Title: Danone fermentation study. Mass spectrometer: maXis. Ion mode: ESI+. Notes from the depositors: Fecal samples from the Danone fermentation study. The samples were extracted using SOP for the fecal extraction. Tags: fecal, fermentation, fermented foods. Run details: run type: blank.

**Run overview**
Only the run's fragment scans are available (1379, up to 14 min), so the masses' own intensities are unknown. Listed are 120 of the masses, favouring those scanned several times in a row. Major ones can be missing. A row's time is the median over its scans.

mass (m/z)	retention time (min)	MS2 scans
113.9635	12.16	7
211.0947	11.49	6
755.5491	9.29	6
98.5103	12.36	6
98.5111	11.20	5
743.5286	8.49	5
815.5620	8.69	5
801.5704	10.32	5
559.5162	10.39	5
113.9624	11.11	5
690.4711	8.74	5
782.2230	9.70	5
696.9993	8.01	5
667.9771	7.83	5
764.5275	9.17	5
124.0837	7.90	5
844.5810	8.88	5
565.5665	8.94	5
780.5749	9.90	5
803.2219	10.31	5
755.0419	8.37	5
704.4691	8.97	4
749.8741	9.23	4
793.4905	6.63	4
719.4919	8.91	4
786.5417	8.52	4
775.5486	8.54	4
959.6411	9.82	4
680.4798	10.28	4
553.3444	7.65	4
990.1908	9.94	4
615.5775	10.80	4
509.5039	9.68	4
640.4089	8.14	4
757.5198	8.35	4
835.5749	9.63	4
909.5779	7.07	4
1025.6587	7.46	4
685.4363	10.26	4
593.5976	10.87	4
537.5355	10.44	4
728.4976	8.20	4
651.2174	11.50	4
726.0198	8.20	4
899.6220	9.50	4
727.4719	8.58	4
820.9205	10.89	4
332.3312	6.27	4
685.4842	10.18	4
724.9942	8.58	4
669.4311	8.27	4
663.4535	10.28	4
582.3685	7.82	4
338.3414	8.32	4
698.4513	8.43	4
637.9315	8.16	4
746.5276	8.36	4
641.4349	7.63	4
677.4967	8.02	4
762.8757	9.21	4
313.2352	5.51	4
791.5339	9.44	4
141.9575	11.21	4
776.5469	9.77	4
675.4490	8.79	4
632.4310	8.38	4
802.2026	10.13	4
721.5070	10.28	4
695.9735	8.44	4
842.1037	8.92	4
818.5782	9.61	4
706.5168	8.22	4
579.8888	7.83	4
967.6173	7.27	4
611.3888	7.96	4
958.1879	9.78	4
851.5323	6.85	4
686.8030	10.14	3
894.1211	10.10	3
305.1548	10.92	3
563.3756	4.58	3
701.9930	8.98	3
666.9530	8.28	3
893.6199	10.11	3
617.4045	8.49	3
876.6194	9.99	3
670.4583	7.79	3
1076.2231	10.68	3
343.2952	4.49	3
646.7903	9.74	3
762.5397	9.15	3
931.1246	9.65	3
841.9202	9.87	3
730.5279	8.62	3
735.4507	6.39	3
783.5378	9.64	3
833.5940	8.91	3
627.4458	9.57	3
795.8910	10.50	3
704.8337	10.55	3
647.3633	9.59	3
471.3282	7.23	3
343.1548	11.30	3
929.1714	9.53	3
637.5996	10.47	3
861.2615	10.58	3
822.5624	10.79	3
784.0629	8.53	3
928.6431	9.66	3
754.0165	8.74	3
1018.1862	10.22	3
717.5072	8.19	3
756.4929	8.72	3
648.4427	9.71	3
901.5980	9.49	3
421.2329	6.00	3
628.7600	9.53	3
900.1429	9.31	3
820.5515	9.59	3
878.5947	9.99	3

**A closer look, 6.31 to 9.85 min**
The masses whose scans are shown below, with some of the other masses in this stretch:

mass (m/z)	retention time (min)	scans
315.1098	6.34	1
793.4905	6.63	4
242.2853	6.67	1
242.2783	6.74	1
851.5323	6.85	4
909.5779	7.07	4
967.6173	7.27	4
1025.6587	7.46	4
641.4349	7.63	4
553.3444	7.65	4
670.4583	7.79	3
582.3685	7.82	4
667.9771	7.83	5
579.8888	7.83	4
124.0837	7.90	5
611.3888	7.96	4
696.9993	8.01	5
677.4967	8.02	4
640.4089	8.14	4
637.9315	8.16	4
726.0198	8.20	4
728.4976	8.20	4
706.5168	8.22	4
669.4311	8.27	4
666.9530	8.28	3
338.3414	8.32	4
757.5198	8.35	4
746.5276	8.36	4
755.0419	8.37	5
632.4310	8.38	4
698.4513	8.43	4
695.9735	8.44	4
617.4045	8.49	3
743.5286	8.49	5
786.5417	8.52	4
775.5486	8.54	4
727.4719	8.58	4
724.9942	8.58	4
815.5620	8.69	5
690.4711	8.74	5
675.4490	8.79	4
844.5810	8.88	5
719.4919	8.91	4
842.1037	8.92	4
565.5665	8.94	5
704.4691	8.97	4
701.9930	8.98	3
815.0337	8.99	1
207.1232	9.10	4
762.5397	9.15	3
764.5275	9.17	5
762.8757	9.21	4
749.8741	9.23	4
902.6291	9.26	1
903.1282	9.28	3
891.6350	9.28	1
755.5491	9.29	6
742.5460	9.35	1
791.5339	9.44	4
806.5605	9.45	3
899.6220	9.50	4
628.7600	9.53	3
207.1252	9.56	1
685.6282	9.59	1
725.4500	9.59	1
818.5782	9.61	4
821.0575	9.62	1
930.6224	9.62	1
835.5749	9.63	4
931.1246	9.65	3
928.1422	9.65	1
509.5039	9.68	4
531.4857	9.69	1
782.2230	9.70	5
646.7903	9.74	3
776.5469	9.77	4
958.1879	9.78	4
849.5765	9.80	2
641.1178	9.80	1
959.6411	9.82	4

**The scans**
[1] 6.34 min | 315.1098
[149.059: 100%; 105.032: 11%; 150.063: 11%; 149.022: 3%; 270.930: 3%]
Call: Tentative formulas, best first: C15H15N4O4+ 0.11. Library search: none.

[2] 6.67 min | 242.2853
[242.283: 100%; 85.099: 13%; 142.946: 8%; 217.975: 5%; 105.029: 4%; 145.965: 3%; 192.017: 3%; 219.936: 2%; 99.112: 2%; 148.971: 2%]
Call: Tentative composition C16H36N+. A better scan would help confirm this.

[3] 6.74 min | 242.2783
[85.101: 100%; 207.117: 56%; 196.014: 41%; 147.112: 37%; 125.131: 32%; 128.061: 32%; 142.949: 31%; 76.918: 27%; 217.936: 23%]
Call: No formula scored well. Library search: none.

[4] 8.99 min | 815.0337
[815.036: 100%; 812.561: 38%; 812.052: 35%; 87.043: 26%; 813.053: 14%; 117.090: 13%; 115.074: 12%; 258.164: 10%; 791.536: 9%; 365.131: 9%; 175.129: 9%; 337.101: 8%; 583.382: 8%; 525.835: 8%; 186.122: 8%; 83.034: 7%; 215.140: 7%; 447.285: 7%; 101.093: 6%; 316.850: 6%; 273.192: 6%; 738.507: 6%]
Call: Fragments with one fitting formula: 87.043 C4H7O2+. No formula scored well. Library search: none.

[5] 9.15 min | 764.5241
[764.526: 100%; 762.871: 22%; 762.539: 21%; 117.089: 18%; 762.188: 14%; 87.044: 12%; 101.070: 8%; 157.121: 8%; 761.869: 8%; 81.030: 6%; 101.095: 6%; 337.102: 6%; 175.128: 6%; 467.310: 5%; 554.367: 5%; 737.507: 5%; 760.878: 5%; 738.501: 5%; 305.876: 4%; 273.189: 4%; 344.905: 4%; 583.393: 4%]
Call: Tentative composition C43H75NO8P+. A better scan would help confirm this.

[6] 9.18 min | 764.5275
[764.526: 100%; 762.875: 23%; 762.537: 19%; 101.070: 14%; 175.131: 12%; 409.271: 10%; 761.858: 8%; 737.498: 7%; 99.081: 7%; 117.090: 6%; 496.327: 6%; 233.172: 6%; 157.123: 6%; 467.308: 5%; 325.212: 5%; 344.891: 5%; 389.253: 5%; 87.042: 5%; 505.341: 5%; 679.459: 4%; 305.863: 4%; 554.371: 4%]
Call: Fragments with one fitting formula: 157.123 C9H17O2+, 99.081 C6H11O+. No formula scored well. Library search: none.

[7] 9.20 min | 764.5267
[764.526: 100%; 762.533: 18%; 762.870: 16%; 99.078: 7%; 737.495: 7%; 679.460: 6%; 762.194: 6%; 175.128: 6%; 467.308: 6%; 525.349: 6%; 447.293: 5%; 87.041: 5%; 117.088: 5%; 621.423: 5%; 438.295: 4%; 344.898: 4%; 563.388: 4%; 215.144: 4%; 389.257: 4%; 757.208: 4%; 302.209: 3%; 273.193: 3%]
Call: Tentative composition C43H75NO8P+. A better scan would help confirm this.

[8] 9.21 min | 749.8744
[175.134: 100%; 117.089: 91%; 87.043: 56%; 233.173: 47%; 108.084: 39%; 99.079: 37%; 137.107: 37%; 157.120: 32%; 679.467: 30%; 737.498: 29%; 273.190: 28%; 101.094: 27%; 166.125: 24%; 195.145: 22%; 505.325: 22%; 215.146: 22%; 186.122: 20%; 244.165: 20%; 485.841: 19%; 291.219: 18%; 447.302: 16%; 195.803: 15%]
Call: Fragments with one fitting formula: 137.107 C8H13N2+, 87.043 C4H7O2+. No formula scored well. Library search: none.

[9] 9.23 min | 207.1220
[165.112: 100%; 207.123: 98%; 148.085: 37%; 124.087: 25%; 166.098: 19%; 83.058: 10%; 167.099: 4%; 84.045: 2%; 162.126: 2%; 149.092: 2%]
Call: Neutral losses: C2H2O to 165.112. Fragments with one fitting formula: 124.087 C6H10N3+. No formula scored well. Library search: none.

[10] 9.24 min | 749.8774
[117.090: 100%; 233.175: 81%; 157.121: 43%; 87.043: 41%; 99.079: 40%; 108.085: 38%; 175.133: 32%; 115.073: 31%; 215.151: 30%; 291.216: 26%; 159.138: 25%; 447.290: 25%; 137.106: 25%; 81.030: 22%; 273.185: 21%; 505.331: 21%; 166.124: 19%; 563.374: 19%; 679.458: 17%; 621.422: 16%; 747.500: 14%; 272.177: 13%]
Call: Fragments with one fitting formula: 137.106 C8H13N2+, 87.043 C4H7O2+. No formula scored well. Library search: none.

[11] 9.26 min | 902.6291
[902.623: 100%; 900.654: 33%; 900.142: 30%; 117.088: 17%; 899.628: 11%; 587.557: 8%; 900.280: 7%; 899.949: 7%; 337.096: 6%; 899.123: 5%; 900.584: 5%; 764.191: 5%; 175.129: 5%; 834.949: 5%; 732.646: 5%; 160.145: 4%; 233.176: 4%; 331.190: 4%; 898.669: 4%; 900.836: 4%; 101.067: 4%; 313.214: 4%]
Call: Fragments with one fitting formula: 160.145 C7H18N3O+. No formula scored well. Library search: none.

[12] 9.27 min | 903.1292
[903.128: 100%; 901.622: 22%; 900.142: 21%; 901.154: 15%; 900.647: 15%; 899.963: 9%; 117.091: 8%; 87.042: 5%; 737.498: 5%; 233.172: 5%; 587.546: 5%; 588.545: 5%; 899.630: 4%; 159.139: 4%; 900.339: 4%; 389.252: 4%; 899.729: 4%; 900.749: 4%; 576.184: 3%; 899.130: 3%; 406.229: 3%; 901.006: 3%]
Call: Fragments with one fitting formula: 159.139 C9H19O2+, 117.091 C6H13O2+. No formula scored well. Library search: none.

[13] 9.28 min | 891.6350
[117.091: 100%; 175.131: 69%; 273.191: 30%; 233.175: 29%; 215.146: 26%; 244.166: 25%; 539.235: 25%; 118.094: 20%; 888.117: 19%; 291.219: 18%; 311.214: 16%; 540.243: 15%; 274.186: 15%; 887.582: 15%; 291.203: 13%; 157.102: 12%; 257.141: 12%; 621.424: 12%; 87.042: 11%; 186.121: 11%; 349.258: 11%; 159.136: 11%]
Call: Fragments with one fitting formula: 117.091 C6H13O2+. No formula scored well. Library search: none.

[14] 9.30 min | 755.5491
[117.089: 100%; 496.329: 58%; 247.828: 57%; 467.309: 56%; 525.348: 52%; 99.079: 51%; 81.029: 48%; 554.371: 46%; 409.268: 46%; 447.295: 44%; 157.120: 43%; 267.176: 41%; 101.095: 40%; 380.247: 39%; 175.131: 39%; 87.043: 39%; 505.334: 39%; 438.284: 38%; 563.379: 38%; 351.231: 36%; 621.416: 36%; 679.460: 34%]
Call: Fragments with one fitting formula: 87.043 C4H7O2+. No formula scored well. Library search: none.

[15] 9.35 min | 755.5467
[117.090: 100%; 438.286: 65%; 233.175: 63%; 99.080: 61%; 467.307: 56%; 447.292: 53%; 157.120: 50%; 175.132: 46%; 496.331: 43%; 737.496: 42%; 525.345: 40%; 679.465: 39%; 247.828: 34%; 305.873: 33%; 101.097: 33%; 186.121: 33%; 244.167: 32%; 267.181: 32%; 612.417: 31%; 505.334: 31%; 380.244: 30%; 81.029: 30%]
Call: Fragments with one fitting formula: 101.097 C6H13O+. No formula scored well. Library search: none.

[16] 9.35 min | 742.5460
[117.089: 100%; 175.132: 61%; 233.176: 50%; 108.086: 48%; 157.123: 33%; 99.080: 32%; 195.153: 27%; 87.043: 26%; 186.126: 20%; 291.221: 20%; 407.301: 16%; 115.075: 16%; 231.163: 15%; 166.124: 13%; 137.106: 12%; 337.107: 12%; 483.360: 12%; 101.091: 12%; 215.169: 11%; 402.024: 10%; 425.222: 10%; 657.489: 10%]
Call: Fragments with one fitting formula: 157.123 C9H17O2+, 115.075 C6H11O2+. No formula scored well. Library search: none.

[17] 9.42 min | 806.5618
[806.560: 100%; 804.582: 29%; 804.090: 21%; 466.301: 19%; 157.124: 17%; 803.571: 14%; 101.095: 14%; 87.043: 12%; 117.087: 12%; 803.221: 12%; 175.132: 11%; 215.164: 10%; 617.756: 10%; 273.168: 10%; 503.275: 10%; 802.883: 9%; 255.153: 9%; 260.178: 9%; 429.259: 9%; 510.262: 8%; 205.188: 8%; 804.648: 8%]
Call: Fragments with one fitting formula: 87.043 C4H7O2+. No formula scored well. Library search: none.

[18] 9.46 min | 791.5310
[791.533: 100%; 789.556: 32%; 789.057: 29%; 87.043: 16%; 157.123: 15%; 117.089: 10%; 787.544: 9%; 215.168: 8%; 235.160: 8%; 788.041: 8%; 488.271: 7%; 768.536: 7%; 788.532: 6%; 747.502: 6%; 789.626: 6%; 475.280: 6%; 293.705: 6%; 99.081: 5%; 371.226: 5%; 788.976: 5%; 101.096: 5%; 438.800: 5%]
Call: Fragments with one fitting formula: 157.123 C9H17O2+, 99.081 C6H11O+, 87.043 C4H7O2+. No formula scored well. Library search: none.

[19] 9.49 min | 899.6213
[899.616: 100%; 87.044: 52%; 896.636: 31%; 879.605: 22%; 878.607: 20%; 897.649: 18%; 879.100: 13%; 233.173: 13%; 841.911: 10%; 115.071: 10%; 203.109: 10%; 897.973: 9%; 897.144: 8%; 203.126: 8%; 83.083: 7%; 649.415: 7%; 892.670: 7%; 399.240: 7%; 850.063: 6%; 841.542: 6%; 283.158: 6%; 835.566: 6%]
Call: Fragments with one fitting formula: 87.044 C4H7O2+. No formula scored well. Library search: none.

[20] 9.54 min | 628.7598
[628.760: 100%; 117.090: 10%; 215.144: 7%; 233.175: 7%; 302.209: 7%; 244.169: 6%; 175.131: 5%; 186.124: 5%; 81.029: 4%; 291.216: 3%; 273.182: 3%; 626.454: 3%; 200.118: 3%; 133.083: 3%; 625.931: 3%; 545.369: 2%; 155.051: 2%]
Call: Reads as inorganic or metal-containing ion. A better scan would help confirm this.

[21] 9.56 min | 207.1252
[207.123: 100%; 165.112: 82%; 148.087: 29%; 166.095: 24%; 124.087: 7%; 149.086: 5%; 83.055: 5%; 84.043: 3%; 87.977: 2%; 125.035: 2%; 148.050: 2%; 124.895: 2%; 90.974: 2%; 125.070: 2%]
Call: Likely formula C10H14N4O ([M+H]+, ion C10H15N4O+).
Fragment ions:
207.123 C10H15N4O+ (precursor)
165.112 C8H13N4+ (C2H2O lost)
148.087 C8H10N3+ (C2H5NO lost)
124.087 C6H10N3+ (C4H5NO lost)

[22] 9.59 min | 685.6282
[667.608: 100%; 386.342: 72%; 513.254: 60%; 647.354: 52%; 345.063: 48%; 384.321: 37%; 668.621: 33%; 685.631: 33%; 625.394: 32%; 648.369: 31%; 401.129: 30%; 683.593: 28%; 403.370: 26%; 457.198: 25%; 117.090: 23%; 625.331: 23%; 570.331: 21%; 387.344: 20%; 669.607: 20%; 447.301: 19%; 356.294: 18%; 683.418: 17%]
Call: Tentative composition C44H81N2O3+. A better scan would help confirm this.

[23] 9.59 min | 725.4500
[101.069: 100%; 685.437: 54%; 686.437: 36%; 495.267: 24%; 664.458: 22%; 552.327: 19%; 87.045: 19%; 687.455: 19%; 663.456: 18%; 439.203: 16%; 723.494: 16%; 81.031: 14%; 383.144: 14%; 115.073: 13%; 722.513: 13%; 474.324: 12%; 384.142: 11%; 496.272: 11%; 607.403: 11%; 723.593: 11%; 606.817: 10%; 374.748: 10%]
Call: Fragments with one fitting formula: 87.045 C4H7O2+. No formula scored well. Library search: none.

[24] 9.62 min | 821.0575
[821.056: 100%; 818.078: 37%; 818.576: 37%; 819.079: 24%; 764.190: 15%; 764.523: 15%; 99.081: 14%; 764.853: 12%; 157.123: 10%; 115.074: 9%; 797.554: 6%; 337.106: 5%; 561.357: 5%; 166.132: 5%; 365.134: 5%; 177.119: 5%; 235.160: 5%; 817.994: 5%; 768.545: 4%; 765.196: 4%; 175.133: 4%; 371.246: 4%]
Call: Fragments with one fitting formula: 157.123 C9H17O2+, 99.081 C6H11O+. No formula scored well. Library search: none.

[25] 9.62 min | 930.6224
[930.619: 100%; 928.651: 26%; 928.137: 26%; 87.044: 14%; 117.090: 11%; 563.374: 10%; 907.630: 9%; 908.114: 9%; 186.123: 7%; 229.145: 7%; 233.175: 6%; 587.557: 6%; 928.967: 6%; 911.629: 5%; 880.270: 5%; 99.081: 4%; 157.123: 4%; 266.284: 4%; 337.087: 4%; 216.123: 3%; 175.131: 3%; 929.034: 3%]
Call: Fragments with one fitting formula: 157.123 C9H17O2+, 99.081 C6H11O+, 87.044 C4H7O2+. No formula scored well. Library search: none.

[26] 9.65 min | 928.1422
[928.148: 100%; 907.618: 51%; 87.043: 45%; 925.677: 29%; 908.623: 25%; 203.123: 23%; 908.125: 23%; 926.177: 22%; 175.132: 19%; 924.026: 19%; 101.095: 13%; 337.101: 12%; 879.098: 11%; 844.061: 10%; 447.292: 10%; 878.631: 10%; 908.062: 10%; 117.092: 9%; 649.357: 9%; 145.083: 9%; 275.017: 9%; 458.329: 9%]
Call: Fragments with one fitting formula: 87.043 C4H7O2+. No formula scored well. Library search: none.

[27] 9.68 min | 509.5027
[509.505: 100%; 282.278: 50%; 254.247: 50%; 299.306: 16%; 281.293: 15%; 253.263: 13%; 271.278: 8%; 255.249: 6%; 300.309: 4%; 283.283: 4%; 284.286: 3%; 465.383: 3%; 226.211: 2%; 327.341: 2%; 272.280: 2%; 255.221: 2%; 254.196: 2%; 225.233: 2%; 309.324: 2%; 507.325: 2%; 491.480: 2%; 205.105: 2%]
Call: [M+H]+ of C32H64N2O2; a weak lead is N-[2-(tetradecanoylamino)ethyl]hexadecanamide, CCCCCCCCCCCCCCCC(=O)NCCNC(=O)CCCCCCCCCCCCC or something close to it. A better scan would help confirm this.
Fragment ions:
509.505 C32H65N2O2+ (precursor)
299.306 C18H39N2O+
282.278 C18H36NO+
254.247 C16H32NO+
253.263 C16H33N2+

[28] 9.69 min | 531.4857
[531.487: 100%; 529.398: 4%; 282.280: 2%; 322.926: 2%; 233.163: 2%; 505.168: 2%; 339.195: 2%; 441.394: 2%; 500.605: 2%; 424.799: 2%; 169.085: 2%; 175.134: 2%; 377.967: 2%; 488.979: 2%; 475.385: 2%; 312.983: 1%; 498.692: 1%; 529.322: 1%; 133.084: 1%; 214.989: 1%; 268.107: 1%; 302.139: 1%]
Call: Appears at about the same time as scan 27, and the two masses fit one molecule, C32H64N2O2, as [M+H]+ there and [M+Na]+ here. That would make the ion C32H64N2NaO2+.

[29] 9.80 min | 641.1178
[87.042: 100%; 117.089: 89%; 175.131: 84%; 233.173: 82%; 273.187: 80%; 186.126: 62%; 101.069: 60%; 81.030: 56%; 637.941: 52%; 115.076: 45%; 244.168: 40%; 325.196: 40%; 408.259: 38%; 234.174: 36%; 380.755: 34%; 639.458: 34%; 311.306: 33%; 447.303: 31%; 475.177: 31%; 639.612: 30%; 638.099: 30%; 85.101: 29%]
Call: Tentative composition C30H25O16+. A better scan would help confirm this.

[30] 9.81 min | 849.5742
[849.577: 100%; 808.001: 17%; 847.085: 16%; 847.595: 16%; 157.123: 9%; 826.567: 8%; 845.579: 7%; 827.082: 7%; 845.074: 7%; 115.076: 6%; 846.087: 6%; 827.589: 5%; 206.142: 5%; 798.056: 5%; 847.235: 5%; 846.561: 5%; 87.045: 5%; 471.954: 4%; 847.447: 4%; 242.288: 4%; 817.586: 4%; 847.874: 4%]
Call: Fragments with one fitting formula: 115.076 C6H11O2+, 87.045 C4H7O2+. No formula scored well. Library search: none.

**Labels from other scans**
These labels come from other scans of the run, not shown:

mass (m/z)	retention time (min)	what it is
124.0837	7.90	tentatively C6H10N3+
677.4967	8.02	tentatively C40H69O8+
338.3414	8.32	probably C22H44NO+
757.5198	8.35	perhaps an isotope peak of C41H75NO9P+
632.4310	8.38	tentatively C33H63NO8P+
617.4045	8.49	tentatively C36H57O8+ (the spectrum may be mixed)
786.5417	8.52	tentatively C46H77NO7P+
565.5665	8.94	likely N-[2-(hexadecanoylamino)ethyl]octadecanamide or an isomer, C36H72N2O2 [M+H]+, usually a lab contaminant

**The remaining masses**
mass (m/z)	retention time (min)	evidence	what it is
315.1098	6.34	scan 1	unknown
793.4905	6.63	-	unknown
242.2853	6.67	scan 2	tentatively C16H36N+
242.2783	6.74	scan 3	unknown
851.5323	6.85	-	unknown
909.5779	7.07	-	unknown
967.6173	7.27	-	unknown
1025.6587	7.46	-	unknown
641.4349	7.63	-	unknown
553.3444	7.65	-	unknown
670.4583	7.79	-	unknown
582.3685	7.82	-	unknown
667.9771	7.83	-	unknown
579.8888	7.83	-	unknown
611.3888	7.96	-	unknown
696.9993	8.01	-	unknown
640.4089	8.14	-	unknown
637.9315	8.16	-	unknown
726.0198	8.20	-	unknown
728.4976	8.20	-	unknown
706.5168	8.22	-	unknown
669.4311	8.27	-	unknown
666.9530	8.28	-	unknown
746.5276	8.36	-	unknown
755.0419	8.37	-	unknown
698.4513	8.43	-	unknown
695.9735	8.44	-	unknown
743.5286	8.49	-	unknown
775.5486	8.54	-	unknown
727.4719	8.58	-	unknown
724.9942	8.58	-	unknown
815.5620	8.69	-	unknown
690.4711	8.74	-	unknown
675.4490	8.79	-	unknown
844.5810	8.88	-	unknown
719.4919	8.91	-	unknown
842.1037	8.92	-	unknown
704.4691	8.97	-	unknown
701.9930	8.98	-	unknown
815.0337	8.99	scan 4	unknown
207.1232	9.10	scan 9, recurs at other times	unknown (perhaps background, or a peak's tail)
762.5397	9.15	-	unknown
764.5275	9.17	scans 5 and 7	tentatively C43H75NO8P+
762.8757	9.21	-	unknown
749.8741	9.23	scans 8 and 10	unknown
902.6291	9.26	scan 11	unknown
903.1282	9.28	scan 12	unknown
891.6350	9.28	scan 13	unknown
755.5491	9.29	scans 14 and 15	unknown
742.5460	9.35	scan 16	unknown
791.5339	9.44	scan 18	unknown
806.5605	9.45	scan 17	unknown
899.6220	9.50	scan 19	unknown
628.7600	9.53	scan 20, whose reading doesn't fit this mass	unknown
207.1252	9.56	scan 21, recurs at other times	probably C10H14N4O [M+H]+ (perhaps background, or a peak's tail)
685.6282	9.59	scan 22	tentatively C44H81N2O3+
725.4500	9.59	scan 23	unknown
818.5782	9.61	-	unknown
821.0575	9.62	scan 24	unknown
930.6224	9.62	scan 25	unknown
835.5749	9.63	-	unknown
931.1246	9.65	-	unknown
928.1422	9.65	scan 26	unknown
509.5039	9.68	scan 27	tentatively N-[2-(tetradecanoylamino)ethyl]hexadecanamide or an isomer, C32H64N2O2 [M+H]+, usually a lab contaminant
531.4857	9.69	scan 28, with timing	probably [M+Na]+ of the molecule that gives 509.5039 (C32H64N2O2), usually a lab contaminant
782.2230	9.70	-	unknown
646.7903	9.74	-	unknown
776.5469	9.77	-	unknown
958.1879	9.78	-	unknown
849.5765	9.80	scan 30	unknown
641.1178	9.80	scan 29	tentatively C30H25O16+
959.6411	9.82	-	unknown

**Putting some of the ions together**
- At 9.68 min, 2 masses probably come from one molecule, tentatively N-[2-(tetradecanoylamino)ethyl]hexadecanamide or an isomer (C32H64N2O2), usually a lab contaminant: 509.5039 [M+H]+ and 531.4857 [M+Na]+.